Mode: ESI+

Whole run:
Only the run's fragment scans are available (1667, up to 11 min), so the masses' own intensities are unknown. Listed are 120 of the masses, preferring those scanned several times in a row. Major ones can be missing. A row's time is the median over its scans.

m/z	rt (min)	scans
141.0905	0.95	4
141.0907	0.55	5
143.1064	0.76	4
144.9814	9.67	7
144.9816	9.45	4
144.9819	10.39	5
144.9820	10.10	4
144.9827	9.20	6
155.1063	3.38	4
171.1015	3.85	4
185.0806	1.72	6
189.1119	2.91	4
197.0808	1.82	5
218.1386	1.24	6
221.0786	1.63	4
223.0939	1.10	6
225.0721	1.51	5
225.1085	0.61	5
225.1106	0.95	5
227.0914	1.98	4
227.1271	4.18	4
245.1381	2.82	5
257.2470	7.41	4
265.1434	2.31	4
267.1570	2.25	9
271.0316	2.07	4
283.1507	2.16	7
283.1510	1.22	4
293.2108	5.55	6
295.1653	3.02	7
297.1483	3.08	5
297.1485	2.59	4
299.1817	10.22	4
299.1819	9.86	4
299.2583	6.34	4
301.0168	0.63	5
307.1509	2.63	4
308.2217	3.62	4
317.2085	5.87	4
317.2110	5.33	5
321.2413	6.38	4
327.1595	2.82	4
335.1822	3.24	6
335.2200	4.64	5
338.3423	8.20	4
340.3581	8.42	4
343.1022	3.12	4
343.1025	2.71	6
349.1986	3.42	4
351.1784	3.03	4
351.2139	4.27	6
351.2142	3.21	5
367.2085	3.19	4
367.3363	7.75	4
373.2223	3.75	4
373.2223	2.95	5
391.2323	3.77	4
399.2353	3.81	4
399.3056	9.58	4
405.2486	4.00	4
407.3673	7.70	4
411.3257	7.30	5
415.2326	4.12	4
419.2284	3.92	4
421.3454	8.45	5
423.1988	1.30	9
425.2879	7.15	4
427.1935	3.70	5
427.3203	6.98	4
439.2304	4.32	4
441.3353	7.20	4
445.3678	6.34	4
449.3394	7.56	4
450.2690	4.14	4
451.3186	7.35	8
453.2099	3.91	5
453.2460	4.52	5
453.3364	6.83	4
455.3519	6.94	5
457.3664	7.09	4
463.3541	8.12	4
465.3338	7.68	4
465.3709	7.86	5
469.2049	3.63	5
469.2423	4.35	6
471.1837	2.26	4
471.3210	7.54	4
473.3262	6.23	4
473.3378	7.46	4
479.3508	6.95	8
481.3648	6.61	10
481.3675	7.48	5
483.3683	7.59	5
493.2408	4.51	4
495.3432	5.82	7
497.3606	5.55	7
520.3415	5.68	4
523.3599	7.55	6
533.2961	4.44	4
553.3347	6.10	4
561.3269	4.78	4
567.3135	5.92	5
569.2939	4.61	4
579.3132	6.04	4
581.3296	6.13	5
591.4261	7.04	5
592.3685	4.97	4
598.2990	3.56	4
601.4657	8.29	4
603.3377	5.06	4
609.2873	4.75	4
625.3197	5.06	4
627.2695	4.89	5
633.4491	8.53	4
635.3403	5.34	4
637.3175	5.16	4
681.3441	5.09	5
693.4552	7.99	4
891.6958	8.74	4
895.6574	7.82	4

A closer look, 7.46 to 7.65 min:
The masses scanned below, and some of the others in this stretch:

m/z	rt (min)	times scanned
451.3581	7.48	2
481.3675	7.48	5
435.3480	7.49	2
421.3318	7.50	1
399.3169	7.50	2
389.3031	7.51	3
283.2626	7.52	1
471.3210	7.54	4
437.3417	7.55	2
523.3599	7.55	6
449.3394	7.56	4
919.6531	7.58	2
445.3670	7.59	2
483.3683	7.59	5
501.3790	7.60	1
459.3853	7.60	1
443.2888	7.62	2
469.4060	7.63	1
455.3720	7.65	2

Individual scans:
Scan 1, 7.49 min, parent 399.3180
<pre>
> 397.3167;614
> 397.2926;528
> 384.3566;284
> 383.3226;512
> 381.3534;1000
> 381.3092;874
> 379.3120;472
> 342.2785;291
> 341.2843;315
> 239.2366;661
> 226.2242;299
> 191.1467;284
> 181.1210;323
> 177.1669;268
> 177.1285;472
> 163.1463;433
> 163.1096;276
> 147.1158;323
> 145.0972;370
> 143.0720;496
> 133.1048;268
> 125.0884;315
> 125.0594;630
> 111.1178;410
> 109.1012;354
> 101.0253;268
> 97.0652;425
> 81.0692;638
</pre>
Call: Mass differences fit HF to 379.3120. Low-mass fragments fit 145.0972 C6H13N2O2+, 125.0594 C7H9O2+, 109.1012 C8H13+, 97.0652 C6H9O+, 81.0692 C6H9+.

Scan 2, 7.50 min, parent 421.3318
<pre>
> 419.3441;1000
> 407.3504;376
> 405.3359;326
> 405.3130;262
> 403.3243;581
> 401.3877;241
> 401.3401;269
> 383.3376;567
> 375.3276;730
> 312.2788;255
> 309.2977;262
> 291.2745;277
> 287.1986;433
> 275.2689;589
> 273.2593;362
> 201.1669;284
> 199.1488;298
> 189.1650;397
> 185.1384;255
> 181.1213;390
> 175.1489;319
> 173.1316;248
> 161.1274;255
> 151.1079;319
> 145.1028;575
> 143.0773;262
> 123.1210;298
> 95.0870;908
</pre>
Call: Peaks explained: 181.1213 C11H17O2+, 173.1316 C13H17+. Ion formula probably C26H45O4+.

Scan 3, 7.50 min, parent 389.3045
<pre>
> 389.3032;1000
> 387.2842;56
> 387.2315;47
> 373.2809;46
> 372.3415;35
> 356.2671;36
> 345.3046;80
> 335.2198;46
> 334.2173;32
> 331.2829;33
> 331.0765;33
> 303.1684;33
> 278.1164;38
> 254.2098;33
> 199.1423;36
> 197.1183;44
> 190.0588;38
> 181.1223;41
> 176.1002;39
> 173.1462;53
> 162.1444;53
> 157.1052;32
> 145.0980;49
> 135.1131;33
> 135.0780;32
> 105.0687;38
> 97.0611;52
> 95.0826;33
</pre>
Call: Ion formula probably C25H41O3+. The call may need more than this one scan.

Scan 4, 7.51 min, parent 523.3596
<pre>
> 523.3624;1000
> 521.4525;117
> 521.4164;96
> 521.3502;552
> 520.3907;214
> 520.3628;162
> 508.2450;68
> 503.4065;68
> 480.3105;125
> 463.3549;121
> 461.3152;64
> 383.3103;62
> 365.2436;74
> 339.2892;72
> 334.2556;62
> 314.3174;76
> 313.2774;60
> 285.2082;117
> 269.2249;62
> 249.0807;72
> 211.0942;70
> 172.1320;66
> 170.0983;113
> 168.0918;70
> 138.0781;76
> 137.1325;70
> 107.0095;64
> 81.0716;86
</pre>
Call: Ion formula probably C28H52NaO7+. This scan alone may not settle the call.

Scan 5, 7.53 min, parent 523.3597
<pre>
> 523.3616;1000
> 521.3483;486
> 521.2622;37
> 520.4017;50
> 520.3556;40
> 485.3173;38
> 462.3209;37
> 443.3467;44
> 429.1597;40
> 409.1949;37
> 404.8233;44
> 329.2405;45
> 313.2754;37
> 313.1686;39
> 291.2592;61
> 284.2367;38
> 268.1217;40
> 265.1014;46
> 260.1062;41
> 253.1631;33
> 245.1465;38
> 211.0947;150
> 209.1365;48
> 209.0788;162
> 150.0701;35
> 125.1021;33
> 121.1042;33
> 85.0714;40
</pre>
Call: Ion formula probably C28H52NaO7+. This scan alone may not settle the call.

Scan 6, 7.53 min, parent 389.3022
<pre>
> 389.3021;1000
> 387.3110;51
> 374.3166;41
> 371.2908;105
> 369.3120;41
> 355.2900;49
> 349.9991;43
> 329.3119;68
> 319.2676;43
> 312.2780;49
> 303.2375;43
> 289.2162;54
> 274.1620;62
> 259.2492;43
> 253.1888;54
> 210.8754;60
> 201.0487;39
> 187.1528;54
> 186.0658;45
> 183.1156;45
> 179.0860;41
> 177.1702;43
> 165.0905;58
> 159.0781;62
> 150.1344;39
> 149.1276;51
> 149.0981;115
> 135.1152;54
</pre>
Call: Ion formula probably C23H42NaO3+. This ion alone may not settle the call.

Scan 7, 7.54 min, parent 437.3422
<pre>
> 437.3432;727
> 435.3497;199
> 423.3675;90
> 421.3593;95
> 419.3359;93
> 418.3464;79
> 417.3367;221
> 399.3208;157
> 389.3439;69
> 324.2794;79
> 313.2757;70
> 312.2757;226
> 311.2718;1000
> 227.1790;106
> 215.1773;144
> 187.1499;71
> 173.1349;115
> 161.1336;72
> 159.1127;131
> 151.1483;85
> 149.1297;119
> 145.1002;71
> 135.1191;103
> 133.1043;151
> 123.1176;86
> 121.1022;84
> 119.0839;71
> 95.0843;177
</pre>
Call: Fragment formulas: 311.2718 C23H35+, 227.1790 C17H23+, 151.1483 C11H19+, 145.1002 C11H13+. Ion formula probably C30H45O2+.

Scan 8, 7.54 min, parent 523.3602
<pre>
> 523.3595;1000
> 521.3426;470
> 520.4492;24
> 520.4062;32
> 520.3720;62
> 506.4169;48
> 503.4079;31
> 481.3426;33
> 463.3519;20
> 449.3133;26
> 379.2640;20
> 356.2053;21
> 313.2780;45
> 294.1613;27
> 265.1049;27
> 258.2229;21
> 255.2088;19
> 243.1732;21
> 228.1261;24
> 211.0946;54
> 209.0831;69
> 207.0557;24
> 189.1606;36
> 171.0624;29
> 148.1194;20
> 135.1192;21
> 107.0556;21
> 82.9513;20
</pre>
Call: Ion formula probably C28H52NaO7+. This scan alone may not settle the call.

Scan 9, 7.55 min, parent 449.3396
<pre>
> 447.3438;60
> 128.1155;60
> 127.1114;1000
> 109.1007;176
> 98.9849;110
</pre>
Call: Tentatively bis(2-ethylhexyl) (2-ethyl-6-oxohexyl) phosphate, CCCCC(CC)COP(=O)(OCC(CC)CCCC)OCC(CC)CCCC=O (C24H49O5P, [M+H]+). This ion alone may not settle the call.

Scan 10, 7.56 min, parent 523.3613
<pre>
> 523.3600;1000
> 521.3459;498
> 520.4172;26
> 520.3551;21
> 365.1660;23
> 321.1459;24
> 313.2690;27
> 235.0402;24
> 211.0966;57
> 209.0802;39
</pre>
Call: Ion formula probably C28H52NaO7+. This scan alone may not settle the call.

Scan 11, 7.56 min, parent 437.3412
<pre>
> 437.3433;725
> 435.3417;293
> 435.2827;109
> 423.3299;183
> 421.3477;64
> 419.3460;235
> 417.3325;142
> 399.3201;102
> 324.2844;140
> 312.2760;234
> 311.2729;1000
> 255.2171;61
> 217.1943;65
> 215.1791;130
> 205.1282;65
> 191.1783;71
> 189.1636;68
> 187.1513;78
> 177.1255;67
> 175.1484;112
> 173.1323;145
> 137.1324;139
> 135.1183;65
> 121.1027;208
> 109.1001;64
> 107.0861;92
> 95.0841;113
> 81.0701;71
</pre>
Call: Tentative formulas, best first: C30H45O2+ 0.32. Low-mass fragments fit 173.1323 C13H17+, 137.1324 C10H17+, 81.0701 C6H9+.

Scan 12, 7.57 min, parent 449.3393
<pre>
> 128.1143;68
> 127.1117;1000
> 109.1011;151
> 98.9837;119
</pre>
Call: Fragments: 127.1117 C8H15O+, 109.1011 C8H13+, 98.9837 H4O4P+. Ion formula probably C24H50O5P+.

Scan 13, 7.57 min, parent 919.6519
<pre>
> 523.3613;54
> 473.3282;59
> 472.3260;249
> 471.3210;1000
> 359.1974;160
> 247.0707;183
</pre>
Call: Comes out with scan 9, and the two masses fit one molecule, C24H49O5P, as [M+H]+ there and [2M+Na]+ here. That would make the ion C48H98NaO10P2+.

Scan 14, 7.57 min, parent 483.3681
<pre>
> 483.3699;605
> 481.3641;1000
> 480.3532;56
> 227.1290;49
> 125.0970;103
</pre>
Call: Ion formula probably C28H51O6+. This scan alone may not settle the call. Much of the strong signal is not assigned to this ion.

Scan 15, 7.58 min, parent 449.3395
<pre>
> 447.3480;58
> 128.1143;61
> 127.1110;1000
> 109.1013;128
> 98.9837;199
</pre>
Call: Ion formula probably C24H50O5P+.

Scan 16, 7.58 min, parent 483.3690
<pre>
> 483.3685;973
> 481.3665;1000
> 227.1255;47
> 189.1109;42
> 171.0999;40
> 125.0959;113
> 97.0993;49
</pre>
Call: Ion formula probably C28H51O6+. This scan alone may not settle the call.

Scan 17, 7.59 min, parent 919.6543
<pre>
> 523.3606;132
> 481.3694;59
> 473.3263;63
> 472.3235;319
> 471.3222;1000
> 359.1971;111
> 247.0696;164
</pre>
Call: Elutes with scan 9, and the two masses fit one molecule, C24H49O5P, as [M+H]+ there and [2M+Na]+ here. So this ion is probably C48H98NaO10P2+.

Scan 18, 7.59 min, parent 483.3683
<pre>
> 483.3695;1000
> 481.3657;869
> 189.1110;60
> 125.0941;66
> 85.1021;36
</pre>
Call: Ion formula probably C28H51O6+. This scan alone may not settle the call.

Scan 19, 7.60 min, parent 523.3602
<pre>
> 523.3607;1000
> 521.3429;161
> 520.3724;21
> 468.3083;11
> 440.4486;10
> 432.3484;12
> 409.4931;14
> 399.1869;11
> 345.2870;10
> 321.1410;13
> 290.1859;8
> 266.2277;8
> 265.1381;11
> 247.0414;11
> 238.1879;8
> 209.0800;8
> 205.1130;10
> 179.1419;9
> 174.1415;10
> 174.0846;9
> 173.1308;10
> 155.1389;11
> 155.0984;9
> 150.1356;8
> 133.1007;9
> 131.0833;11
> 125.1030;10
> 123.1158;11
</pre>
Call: Ion formula probably C28H52NaO7+. This scan alone may not settle the call.

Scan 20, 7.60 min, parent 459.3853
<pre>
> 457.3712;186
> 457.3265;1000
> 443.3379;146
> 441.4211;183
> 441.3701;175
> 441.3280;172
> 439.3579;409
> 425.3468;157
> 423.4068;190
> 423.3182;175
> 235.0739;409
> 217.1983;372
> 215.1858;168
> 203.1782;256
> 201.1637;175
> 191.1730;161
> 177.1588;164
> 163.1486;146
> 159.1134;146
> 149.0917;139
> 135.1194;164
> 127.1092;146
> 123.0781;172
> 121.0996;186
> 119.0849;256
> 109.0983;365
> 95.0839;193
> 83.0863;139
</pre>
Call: Mass differences fit HCl to 423.4068. Low-mass fragments fit 163.1486 C12H19+, 149.0917 C5H13N2O3+, 119.0849 C9H11+.

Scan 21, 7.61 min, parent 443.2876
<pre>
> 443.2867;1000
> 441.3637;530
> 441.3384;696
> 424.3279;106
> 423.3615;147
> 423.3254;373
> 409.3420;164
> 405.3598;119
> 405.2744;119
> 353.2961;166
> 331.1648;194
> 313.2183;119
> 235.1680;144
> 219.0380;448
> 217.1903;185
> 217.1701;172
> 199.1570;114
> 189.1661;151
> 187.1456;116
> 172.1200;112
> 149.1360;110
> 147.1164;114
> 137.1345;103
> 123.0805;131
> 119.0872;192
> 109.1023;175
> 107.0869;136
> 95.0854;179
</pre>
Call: Low-mass fragments fit 147.1164 C11H15+, 123.0805 C8H11O+, 95.0854 C7H11+.

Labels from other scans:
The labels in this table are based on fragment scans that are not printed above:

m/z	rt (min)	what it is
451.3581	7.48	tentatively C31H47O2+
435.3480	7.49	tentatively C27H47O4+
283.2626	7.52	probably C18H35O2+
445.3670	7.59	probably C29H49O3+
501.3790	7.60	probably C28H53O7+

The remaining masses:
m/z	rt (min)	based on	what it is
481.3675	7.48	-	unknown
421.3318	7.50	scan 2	tentatively C26H45O4+
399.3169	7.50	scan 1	unknown
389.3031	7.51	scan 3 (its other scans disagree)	tentatively C25H41O3+
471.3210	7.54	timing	probably [M+Na]+ of the molecule that gives 449.3394 (C24H49O5P)
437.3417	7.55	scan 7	tentatively C30H45O2+
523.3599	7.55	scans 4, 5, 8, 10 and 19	tentatively C28H52NaO7+
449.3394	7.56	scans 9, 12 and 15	tentatively bis(2-ethylhexyl) (2-ethyl-6-oxohexyl) phosphate, C24H49O5P [M+H]+
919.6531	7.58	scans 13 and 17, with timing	probably [2M+Na]+ of the molecule that gives 449.3394 (C24H49O5P)
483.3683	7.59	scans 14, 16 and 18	tentatively C28H51O6+ (the spectrum may be mixed)
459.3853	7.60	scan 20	unknown
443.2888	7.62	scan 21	unknown
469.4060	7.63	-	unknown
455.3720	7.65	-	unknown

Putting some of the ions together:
- At 7.56 min, 3 masses probably come from one molecule, tentatively bis(2-ethylhexyl) (2-ethyl-6-oxohexyl) phosphate (C24H49O5P): 449.3394 [M+H]+, 471.3210 [M+Na]+ and 919.6531 [2M+Na]+.